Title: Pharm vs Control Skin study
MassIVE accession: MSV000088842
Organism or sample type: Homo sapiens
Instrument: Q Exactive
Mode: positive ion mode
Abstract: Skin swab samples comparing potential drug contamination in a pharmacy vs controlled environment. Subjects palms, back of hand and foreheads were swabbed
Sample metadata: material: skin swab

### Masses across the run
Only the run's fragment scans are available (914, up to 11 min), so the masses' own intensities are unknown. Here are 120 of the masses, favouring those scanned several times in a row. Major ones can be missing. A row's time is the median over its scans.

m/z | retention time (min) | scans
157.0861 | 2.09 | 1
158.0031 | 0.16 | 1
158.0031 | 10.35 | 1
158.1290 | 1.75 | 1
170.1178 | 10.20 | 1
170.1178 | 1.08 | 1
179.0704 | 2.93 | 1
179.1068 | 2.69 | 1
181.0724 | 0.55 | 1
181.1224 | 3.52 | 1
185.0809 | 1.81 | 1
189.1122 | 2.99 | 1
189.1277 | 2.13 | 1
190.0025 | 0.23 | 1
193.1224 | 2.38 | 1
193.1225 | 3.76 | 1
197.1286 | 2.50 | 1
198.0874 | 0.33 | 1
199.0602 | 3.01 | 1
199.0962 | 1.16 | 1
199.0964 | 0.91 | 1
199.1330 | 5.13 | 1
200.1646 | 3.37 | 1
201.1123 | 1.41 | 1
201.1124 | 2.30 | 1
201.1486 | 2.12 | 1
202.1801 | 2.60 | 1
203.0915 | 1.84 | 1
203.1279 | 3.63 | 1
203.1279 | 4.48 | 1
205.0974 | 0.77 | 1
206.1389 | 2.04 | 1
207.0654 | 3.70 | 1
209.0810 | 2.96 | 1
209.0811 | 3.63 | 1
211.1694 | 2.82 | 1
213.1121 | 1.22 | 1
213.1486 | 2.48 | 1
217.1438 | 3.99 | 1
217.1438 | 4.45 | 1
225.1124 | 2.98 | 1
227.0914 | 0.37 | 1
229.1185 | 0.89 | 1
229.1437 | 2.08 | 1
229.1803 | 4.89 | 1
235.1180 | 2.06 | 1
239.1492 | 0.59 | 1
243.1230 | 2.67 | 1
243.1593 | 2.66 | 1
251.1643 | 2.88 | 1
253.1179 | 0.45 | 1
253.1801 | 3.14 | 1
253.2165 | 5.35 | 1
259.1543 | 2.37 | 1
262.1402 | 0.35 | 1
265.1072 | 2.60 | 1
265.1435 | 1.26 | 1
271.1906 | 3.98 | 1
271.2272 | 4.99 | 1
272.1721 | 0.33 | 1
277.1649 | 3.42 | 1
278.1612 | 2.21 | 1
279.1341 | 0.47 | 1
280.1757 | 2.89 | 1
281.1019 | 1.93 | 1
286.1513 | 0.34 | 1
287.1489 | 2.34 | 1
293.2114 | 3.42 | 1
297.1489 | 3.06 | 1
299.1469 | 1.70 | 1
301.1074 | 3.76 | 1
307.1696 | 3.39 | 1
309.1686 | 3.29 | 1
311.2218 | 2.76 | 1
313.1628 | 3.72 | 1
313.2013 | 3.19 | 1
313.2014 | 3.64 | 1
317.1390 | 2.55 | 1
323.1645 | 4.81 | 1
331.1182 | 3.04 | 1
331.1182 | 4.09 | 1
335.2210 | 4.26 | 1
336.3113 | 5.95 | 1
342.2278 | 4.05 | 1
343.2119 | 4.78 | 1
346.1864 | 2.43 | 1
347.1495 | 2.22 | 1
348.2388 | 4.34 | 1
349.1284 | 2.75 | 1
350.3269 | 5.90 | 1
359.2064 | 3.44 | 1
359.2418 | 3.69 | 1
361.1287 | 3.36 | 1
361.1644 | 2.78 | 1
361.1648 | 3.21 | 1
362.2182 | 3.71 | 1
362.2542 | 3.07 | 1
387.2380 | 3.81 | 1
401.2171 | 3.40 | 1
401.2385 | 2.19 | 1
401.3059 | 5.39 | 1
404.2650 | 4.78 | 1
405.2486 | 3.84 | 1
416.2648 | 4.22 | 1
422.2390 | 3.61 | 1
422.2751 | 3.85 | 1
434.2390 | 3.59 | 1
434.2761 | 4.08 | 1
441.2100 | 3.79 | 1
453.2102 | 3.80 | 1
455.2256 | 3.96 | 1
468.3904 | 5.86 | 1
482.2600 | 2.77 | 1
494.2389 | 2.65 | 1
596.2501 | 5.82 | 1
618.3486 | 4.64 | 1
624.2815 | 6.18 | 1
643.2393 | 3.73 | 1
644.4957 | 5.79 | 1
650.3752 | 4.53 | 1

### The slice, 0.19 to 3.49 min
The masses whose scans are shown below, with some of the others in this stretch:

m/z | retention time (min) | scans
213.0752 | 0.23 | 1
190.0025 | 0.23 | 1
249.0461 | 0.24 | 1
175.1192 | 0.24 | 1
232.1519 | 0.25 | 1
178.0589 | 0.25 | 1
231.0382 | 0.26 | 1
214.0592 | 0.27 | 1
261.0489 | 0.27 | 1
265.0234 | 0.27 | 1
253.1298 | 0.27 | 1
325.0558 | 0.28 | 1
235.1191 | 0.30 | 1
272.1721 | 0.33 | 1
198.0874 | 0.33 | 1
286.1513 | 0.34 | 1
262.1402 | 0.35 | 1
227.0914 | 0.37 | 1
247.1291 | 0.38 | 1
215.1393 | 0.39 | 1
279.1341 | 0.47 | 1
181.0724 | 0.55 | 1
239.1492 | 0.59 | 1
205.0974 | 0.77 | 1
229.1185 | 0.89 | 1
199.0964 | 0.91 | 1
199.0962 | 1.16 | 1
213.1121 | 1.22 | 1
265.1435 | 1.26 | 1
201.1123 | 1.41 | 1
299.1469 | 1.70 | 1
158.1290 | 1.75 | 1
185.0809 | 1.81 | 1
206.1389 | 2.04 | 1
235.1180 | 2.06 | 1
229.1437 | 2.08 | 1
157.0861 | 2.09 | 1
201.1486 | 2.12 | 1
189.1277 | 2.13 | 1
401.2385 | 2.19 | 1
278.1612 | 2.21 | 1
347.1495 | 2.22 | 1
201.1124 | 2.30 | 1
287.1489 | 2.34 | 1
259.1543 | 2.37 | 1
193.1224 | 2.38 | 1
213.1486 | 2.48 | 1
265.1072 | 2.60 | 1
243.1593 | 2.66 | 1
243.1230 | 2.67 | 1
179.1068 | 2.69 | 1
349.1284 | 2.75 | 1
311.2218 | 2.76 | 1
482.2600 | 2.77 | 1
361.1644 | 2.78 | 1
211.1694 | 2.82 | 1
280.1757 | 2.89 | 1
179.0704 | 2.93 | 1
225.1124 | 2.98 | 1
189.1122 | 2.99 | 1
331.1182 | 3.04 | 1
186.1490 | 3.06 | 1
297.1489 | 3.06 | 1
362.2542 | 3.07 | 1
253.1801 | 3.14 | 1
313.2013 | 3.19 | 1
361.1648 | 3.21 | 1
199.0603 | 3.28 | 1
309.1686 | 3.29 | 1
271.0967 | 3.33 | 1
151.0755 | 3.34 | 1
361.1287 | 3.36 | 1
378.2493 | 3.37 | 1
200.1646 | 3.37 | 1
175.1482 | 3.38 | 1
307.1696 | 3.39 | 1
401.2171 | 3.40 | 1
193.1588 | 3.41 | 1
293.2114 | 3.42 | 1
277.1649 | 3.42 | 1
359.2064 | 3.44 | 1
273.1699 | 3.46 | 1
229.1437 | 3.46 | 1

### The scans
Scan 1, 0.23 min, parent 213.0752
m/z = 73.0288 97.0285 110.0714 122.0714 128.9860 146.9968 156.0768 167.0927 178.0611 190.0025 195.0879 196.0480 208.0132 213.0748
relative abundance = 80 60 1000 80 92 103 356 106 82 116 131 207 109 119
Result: Likely Arginine, NC(N)=NCCCC(N)C(=O)O (C6H14N4O2, [M+K]+). This ion alone may not settle the call. (p = 0.73).
Peak formulas, by exact mass:
- 73.0288 C3H5O2+
- 110.0714 C5H8N3+
- 122.0714 C6H8N3+
- 156.0768 C6H10N3O2+
- 196.0480 C6H11KN3O2+ loss of NH3
- 213.0748 C6H14KN4O2+ precursor

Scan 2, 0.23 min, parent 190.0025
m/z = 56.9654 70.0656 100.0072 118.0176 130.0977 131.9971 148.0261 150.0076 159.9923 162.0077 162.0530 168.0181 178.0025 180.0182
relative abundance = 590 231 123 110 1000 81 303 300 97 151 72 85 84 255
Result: Likely calcium adduct ion: CaC4H8NO5+. A better scan would help confirm this. (p = 0.78)

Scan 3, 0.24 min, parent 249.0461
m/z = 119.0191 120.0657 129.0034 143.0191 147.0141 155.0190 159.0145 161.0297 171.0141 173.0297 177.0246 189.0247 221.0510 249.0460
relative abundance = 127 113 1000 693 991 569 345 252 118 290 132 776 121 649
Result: Mass differences fit CO to 221.0510, C2H4O2 to 189.0247. Formula: undetermined. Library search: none.

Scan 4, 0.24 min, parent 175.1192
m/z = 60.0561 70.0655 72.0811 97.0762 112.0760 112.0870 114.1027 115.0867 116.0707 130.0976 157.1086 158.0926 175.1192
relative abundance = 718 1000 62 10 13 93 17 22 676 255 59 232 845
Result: Elutes with scan 1, and the two masses fit one molecule, C6H14N4O2, as [M+K]+ there and [M+H]+ here. [M+H]+, C6H14N4O2, N=C(N)NCCCC(N)C(=O)O, Arginine [level 2]. Class: Organic acids and derivatives > Carboxylic acids and derivatives.
Peak formulas, by exact mass:
- 70.0655 C4H8N+
- 72.0811 C4H10N+
- 112.0870 C5H10N3+ loss of CH5NO2
- 114.1027 C5H12N3+ loss of CH3NO2
- 115.0867 C5H11N2O+ loss of CH4N2O
- 116.0707 C5H10NO2+ loss of CH5N3
- 130.0976 C5H12N3O+ loss of CH3NO
- 157.1086 C6H13N4O+ loss of H2O
- 158.0926 C6H12N3O2+ loss of NH3
- 175.1192 C6H15N4O2+ precursor

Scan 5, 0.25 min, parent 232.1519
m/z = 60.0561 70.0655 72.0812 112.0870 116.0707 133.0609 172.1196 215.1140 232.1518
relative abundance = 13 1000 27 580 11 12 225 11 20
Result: Small ions: 172.1196 C6H14N5O+, 112.0870 C5H10N3+. Formula: undetermined. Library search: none.

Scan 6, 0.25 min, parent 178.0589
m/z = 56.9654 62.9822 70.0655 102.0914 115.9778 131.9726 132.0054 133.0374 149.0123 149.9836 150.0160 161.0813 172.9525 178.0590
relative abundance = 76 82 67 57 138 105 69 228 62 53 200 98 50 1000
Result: The ion is C6H9N3NaO2+. A better scan would help confirm this.

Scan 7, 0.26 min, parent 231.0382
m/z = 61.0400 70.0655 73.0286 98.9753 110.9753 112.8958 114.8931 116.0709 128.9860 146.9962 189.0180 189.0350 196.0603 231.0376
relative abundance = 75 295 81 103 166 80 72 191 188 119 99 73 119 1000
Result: Small ions: 73.0286 C3H5O2+. Formula: undetermined. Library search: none.

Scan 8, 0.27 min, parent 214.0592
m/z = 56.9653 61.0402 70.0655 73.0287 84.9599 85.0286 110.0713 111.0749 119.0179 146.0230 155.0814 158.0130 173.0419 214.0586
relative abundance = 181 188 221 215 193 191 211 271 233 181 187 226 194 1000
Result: Ion formula probably C6H13KN3O3+. This ion alone may not settle the call.

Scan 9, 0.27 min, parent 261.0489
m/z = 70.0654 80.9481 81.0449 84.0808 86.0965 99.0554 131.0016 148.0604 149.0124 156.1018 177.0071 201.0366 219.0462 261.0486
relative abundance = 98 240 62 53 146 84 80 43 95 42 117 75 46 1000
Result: Small ions: 148.0604 C5H10NO4+, 99.0554 C4H7N2O+, 81.0449 C4H5N2+, 70.0654 C4H8N+. Commonly read as 70.0654 (proline immonium), though other structures fit. Formula: undetermined. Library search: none.

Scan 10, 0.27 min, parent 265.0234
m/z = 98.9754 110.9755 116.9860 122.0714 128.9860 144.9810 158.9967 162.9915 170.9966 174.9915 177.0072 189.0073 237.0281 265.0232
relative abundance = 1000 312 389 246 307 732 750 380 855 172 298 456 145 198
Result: Likely calcium adduct ion: CaC7H13O8+. (p = 0.97)

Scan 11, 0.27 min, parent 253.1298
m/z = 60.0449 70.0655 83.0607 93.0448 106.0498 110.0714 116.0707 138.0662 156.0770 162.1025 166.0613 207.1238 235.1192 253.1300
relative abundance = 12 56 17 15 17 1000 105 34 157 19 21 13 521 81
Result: Tentatively Histidylproline, NC(Cc1c[nH]cn1)C(=O)N1CCCC1C(=O)O or a related isomer (C11H16N4O3, [M+H]+). (p = 0.54). Class: Carboxylic acids and derivatives.
Peak formulas, by exact mass:
- 70.0655 C4H8N+
- 110.0714 C5H8N3+
- 116.0707 C5H10NO2+
- 156.0770 C6H10N3O2+ loss of C5H7NO
- 235.1192 C11H15N4O2+ loss of H2O
- 253.1300 C11H17N4O3+ precursor

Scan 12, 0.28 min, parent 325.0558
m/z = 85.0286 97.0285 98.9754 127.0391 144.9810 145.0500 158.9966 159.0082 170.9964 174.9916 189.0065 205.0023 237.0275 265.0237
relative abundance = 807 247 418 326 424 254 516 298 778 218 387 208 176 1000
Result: Small ions: 145.0500 C6H9O4+, 127.0391 C6H7O3+, 97.0285 C5H5O2+, 85.0286 C4H5O2+. Formula: undetermined. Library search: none.

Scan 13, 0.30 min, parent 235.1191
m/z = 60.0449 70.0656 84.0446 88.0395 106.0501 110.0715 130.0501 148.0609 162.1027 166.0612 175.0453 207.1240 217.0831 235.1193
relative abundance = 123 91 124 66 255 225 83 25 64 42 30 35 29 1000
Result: The ion is C11H15N4O2+. (p = 1.00). Class: Carboxylic acids and derivatives.
Peak formulas, by exact mass:
- 60.0449 C2H6NO+
- 70.0656 C4H8N+
- 84.0446 C4H6NO+
- 88.0395 C3H6NO2+
- 110.0715 C5H8N3+
- 162.1027 C9H12N3+ loss of C2H3NO2
- 166.0612 C7H8N3O2+ loss of C4H7N
- 207.1240 C10H15N4O+ loss of CO
- 235.1193 C11H15N4O2+ precursor

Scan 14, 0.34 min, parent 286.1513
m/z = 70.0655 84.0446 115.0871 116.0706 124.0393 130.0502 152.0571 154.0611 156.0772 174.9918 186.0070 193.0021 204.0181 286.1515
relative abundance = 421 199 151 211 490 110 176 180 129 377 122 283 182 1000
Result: C11H20N5O4+; most likely C11H19N5O4 as [M+H]+. No structure assigned. (p = 0.86). Class: Carboxylic acids and derivatives. A better scan would help confirm this.
Candidates for C11H19N5O4 [M+H]+, with the chance of each:
- NC(N)=NCCCC(NC(=O)C1CCC(=O)N1)C(=O)O, p=0.15
- something else, p=0.85
Peak formulas, by exact mass:
- 70.0655 C4H8N+
- 84.0446 C4H6NO+
- 115.0871 C5H11N2O+
- 116.0706 C5H10NO2+
- 124.0393 C6H6NO2+
- 130.0502 C5H8NO3+
- 152.0571 C5H6N5O+
- 154.0611 C6H8N3O2+
- 156.0772 C6H10N3O2+
- 286.1515 C11H20N5O4+ precursor

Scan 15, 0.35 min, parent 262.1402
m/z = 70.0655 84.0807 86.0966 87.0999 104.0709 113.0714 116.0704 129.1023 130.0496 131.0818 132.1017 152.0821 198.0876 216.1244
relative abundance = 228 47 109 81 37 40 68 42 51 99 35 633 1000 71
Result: Ion formula probably C10H20N3O5+. This ion alone may not settle the call. (p = 0.51).
Peak formulas, by exact mass:
- 70.0655 C4H8N+
- 84.0807 C5H10N+
- 86.0966 C5H12N+
- 116.0704 C5H10NO2+
- 129.1023 C6H13N2O+
- 130.0496 C5H8NO3+
- 131.0818 C5H11N2O2+
- 152.0821 C7H10N3O+
- 198.0876 C8H12N3O3+

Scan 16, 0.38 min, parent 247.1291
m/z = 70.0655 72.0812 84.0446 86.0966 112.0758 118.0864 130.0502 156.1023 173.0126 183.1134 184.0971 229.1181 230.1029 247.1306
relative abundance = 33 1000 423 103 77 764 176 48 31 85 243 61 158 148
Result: Tentatively gamma-glutamylvaline, CC(C)C(NC(=O)CCC(N)C(=O)O)C(=O)O (C10H18N2O5, [M+H]+). (p = 0.70). Class: Carboxylic acids and derivatives.
Candidates for C10H18N2O5 [M+H]+, with the chance of each:
- gamma-glutamylvaline, CC(C)C(NC(=O)CCC(N)C(=O)O)C(=O)O, p=0.70
- 2-amino-5-[[(1S)-1-carboxybutyl]amino]-5-oxopentanoic acid, CCCC(NC(=O)CCC(N)C(=O)O)C(=O)O, p=0.04
- something else, p=0.26
Peak formulas, by exact mass:
- 72.0812 C4H10N+
- 84.0446 C4H6NO+
- 86.0966 C5H12N+
- 112.0758 C6H10NO+
- 118.0864 C5H12NO2+
- 130.0502 C5H8NO3+
- 156.1023 C8H14NO2+ loss of C2H5NO3
- 183.1134 C9H15N2O2+ loss of CH2O2 + H2O
- 184.0971 C9H14NO3+ loss of CH5NO2
- 229.1181 C10H17N2O4+ loss of H2O
- 230.1029 C10H16NO5+ loss of NH3
- 247.1306 C10H19N2O5+ precursor

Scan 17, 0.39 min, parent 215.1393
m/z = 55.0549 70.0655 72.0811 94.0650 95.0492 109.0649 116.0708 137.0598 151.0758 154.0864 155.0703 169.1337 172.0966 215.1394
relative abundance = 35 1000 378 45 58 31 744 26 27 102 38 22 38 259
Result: C10H19N2O3+; most likely C10H18N2O3 as [M+H]+. No structure assigned. (p = 0.97). Class: Carboxylic acids and derivatives.
Candidates for C10H18N2O3 [M+H]+, with the chance of each:
- H-Pro-Val-OH, CC(C)C(NC(=O)C1CCCN1)C(=O)O, p=0.11
- something else, p=0.89
Peak formulas, by exact mass:
- 70.0655 C4H8N+
- 72.0811 C4H10N+
- 94.0650 C6H8N+
- 95.0492 C6H7O+
- 116.0708 C5H10NO2+ loss of C5H9NO
- 154.0864 C8H12NO2+ loss of C2H7NO
- 215.1394 C10H19N2O3+ precursor

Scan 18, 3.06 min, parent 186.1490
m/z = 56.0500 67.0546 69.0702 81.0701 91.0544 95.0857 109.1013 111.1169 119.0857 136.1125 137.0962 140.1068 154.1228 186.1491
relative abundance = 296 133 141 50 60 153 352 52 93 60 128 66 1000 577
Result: C10H20NO2+; most likely C10H19NO2 as [M+H]+. No structure assigned. (p = 0.91).
Candidates for C10H19NO2 [M+H]+, with the chance of each:
- methyl 2-[1-(aminomethyl)cyclohexyl]acetate, COC(=O)CC1(CN)CCCCC1, p=0.50
- something else, p=0.50
Peak formulas, by exact mass:
- 56.0500 C3H6N+
- 67.0546 C5H7+
- 69.0702 C5H9+
- 81.0701 C6H9+
- 91.0544 C7H7+
- 95.0857 C7H11+ loss of C3H9NO2
- 109.1013 C8H13+ loss of C2H7NO2
- 111.1169 C8H15+ loss of C2H5NO2
- 119.0857 C9H11+
- 136.1125 C9H14N+
- 137.0962 C9H13O+
- 140.1068 C8H14NO+ loss of C2H6O
- 154.1228 C9H16NO+ loss of CH4O
- 186.1491 C10H20NO2+ precursor

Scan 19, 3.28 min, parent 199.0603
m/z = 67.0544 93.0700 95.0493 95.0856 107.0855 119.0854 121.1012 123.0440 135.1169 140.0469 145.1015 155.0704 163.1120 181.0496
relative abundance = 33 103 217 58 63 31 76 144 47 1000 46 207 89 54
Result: Formula C9H10O5, ion [M+H]+. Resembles Syringic acid (COc1cc(C(=O)O)cc(OC)c1O) but not peak for peak; possibly an isomer. Compound class: Benzenoids / Benzene and substituted derivatives.
Peak formulas, by exact mass:
- 67.0544 C5H7+
- 95.0493 C6H7O+
- 123.0440 C7H7O2+ loss of C2H4O3
- 140.0469 C7H8O3+•
- 155.0704 C8H11O3+ loss of CO2
- 181.0496 C9H9O4+ loss of H2O

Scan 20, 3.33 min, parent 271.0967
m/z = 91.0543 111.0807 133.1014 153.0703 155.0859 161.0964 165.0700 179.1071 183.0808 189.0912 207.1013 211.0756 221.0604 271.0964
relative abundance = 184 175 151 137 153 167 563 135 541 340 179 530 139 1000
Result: C16H15O4+; most likely C16H14O4 as [M+H]+. No structure assigned. (p = 0.82).
Peak formulas, by exact mass:
- 91.0543 C7H7+
- 153.0703 C12H9+
- 155.0859 C12H11+
- 165.0700 C13H9+
- 183.0808 C13H11O+ loss of C3H4O3
- 189.0912 C12H13O2+ loss of C4H2O2
- 211.0756 C14H11O2+ loss of C2H4O2
- 221.0604 C15H9O2+
- 271.0964 C16H15O4+ precursor

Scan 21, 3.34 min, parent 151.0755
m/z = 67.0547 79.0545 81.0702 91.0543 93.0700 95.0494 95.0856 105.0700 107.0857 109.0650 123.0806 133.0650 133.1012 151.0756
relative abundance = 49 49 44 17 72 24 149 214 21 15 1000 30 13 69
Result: The ion is C9H11O2+. (p = 1.00).
Peak formulas, by exact mass:
- 67.0547 C5H7+ loss of C4H4O2
- 79.0545 C6H7+ loss of C3H4O2
- 81.0702 C6H9+ loss of C3H2O2
- 93.0700 C7H9+ loss of C2H2O2
- 95.0856 C7H11+ loss of C2O2
- 105.0700 C8H9+ loss of CH2O2
- 151.0756 C9H11O2+ precursor

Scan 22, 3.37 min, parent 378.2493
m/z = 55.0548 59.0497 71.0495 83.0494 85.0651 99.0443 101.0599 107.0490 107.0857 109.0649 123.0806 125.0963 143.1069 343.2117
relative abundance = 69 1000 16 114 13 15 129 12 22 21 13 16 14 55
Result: C18H36NO7+; most likely C18H32O7 as [M+NH4]+. No structure assigned. (p = 0.82).
Peak formulas, by exact mass:
- 55.0548 C4H7+
- 59.0497 C3H7O+
- 83.0494 C5H7O+
- 101.0599 C5H9O2+
- 343.2117 C18H31O6+ loss of H2O + NH3

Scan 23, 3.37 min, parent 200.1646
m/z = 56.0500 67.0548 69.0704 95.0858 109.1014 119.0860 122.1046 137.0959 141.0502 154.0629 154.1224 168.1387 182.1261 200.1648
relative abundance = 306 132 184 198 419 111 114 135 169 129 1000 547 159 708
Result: The ion is C11H22NO2+. (p = 1.00).
Peak formulas, by exact mass:
- 56.0500 C3H6N+
- 67.0548 C5H7+
- 69.0704 C5H9+
- 95.0858 C7H11+
- 109.1014 C8H13+ loss of C3H9NO2
- 119.0860 C9H11+
- 137.0959 C9H13O+
- 154.1224 C9H16NO+ loss of C2H6O
- 168.1387 C10H18NO+ loss of CH4O
- 200.1648 C11H22NO2+ precursor

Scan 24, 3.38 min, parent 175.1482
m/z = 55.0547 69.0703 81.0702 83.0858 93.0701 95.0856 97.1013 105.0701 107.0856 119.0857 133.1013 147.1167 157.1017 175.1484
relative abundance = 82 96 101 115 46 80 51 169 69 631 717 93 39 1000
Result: The ion is C13H19+. (p = 1.00).
Peak formulas, by exact mass:
- 55.0547 C4H7+
- 69.0703 C5H9+
- 81.0702 C6H9+ loss of C7H10
- 83.0858 C6H11+ loss of C7H8
- 93.0701 C7H9+ loss of C6H10
- 95.0856 C7H11+ loss of C6H8
- 97.1013 C7H13+ loss of C6H6
- 105.0701 C8H9+ loss of C5H10
- 107.0856 C8H11+ loss of C5H8
- 119.0857 C9H11+ loss of C4H8
- 133.1013 C10H13+ loss of C3H6
- 147.1167 C11H15+ loss of C2H4
- 175.1484 C13H19+ precursor

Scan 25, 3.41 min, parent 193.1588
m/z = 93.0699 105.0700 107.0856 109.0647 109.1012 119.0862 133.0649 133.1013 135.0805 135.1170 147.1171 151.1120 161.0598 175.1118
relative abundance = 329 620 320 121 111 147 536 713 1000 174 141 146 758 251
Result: The ion is C13H21O+. Possibly formed in the source. (p = 1.00).
Peak formulas, by exact mass:
- 93.0699 C7H9+
- 105.0700 C8H9+ loss of C5H12O
- 107.0856 C8H11+ loss of C5H10O
- 109.0647 C7H9O+ loss of C6H12
- 109.1012 C8H13+ loss of C5H8O
- 119.0862 C9H11+ loss of C4H10O
- 133.1013 C10H13+ loss of C3H8O
- 135.0805 C9H11O+ loss of C4H10
- 135.1170 C10H15+ loss of C3H6O
- 147.1171 C11H15+ loss of C2H6O
- 151.1120 C10H15O+ loss of C3H6

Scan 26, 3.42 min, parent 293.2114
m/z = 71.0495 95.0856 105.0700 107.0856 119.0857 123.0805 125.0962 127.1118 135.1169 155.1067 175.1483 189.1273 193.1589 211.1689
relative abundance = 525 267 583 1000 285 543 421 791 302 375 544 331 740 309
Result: The ion is C18H29O3+. Possibly formed in the source. (p = 1.00).
Peak formulas, by exact mass:
- 71.0495 C4H7O+
- 95.0856 C7H11+
- 105.0700 C8H9+
- 107.0856 C8H11+
- 119.0857 C9H11+
- 125.0962 C8H13O+
- 127.1118 C8H15O+
- 135.1169 C10H15+
- 155.1067 C9H15O2+
- 175.1483 C13H19+
- 189.1273 C13H17O+
- 193.1589 C13H21O+
- 211.1689 C13H23O2+ loss of C5H6O

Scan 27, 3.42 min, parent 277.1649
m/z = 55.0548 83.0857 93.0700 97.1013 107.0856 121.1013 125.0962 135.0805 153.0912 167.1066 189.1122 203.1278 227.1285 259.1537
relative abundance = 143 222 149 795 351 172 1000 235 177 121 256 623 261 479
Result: C13H25O6+; most likely C13H24O6 as [M+H]+. No structure assigned. (p = 0.98).
Candidates for C13H24O6 [M+H]+, with the chance of each:
- 9-O-(2,3-dihydroxypropyl) 1-O-methyl nonanedioate, COC(=O)CCCCCCCC(=O)OCC(O)CO (in silico), p=0.14
- something else, p=0.86
Peak formulas, by exact mass:
- 55.0548 C4H7+
- 83.0857 C6H11+
- 93.0700 C7H9+
- 97.1013 C7H13+
- 107.0856 C8H11+
- 121.1013 C9H13+
- 125.0962 C8H13O+
- 135.0805 C9H11O+
- 167.1066 C10H15O2+
- 189.1122 C9H17O4+ loss of C4H8O2
- 203.1278 C10H19O4+ loss of C3H6O2
- 227.1285 C12H19O4+
- 259.1537 C13H23O5+ loss of H2O

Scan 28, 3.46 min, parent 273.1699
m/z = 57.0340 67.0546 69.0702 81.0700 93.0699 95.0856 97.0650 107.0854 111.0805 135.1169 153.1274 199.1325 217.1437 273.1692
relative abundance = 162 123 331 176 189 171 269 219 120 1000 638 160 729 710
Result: C14H25O5+; most likely C14H24O5 as [M+H]+. No structure assigned. (p = 0.87).
Peak formulas, by exact mass:
- 57.0340 C3H5O+
- 67.0546 C5H7+
- 69.0702 C5H9+
- 81.0700 C6H9+
- 93.0699 C7H9+
- 95.0856 C7H11+
- 97.0650 C6H9O+
- 107.0854 C8H11+
- 111.0805 C7H11O+
- 135.1169 C10H15+
- 153.1274 C10H17O+
- 199.1325 C11H19O3+ loss of C3H6O2
- 217.1437 C11H21O4+ loss of C3H4O
- 273.1692 C14H25O5+ precursor

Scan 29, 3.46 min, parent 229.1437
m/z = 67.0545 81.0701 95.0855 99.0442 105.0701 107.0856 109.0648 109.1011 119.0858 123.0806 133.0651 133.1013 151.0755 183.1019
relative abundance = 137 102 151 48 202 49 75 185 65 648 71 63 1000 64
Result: C12H21O4+; most likely C12H20O4 as [M+H]+. No structure assigned. (p = 0.96).
Peak formulas, by exact mass:
- 67.0545 C5H7+
- 81.0701 C6H9+
- 95.0855 C7H11+
- 99.0442 C5H7O2+
- 105.0701 C8H9+
- 107.0856 C8H11+
- 109.0648 C7H9O+
- 109.1011 C8H13+
- 119.0858 C9H11+
- 133.0651 C9H9O+
- 133.1013 C10H13+
- 151.0755 C9H11O2+
- 183.1019 C10H15O3+ loss of C2H6O

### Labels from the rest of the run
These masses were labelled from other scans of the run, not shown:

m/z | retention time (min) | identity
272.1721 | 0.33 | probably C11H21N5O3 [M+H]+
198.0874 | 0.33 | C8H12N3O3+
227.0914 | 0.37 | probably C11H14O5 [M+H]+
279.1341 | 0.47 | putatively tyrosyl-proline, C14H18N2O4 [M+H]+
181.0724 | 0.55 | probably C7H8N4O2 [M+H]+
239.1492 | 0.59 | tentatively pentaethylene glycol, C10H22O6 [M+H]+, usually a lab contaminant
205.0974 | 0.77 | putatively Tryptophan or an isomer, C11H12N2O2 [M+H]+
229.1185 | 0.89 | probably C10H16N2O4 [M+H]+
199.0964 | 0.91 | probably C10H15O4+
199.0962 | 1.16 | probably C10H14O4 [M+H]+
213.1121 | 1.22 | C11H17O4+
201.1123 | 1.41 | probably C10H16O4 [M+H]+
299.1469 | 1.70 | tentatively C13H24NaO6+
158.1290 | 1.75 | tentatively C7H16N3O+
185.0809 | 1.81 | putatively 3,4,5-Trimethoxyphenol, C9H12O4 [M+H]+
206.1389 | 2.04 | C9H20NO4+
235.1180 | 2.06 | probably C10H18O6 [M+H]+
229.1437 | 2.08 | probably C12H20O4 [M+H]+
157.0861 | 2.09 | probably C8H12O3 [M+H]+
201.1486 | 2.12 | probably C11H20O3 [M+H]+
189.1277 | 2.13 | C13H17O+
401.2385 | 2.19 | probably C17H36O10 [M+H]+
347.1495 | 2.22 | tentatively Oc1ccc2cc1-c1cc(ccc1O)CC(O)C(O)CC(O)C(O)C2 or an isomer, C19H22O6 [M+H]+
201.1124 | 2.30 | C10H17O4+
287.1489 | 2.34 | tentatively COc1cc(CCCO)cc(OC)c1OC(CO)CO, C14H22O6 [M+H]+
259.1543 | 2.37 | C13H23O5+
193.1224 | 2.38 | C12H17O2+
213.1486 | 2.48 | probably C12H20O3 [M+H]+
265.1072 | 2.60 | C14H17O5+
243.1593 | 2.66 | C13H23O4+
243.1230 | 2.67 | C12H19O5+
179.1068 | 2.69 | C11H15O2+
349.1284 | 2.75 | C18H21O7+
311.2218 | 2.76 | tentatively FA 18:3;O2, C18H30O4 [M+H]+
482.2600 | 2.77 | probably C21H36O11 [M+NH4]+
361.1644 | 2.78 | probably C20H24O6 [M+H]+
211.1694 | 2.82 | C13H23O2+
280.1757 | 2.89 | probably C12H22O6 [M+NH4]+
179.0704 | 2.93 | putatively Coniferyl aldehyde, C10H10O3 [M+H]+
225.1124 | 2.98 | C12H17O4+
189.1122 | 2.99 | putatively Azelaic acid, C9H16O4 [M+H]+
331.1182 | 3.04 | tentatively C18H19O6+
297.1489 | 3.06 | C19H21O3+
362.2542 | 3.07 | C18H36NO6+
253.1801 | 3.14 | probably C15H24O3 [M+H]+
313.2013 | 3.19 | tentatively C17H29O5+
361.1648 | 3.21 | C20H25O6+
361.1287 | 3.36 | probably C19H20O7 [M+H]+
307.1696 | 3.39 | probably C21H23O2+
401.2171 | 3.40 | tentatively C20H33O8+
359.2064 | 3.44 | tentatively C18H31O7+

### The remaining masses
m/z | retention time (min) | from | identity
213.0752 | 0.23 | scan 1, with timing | probably [M+K]+ of the molecule that gives 175.1192 (putatively Arginine)
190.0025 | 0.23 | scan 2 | probably a calcium adduct ion
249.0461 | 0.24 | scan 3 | unknown
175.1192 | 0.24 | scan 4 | putatively Arginine, C6H14N4O2 [M+H]+
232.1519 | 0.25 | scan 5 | unknown
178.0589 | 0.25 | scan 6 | probably C6H9N3NaO2+
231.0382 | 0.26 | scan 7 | unknown
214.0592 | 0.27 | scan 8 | tentatively C6H13KN3O3+
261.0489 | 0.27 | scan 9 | unknown
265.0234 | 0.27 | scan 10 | probably a calcium adduct ion
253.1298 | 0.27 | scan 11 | tentatively Histidylproline or an isomer, C11H16N4O3 [M+H]+
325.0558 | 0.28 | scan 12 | unknown
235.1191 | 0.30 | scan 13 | C11H15N4O2+
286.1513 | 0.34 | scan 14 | probably C11H19N5O4 [M+H]+
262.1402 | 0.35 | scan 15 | tentatively C10H20N3O5+
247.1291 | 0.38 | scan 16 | tentatively gamma-glutamylvaline, C10H18N2O5 [M+H]+
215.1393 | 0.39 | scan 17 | probably C10H18N2O3 [M+H]+
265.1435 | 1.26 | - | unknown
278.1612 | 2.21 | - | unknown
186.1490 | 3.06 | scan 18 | probably C10H19NO2 [M+H]+
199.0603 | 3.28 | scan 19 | tentatively Syringic acid or an isomer, C9H10O5 [M+H]+
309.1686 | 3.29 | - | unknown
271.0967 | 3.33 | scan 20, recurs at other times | probably C16H14O4 [M+H]+ (perhaps background, or a peak's tail)
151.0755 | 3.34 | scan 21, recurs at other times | C9H11O2+ (perhaps background, or a peak's tail)
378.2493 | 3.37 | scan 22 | probably C18H32O7 [M+NH4]+
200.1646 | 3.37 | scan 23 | C11H22NO2+
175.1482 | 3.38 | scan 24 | C13H19+
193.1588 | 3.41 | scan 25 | C13H21O+
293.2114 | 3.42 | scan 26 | C18H29O3+
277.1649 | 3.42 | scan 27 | probably C13H24O6 [M+H]+
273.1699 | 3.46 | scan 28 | probably C14H24O5 [M+H]+
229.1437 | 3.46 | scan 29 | probably C12H20O4 [M+H]+

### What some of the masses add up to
- At 0.24 min, 2 masses probably come from one molecule, putatively Arginine (C6H14N4O2): 175.1192 [M+H]+ and 213.0752 [M+K]+.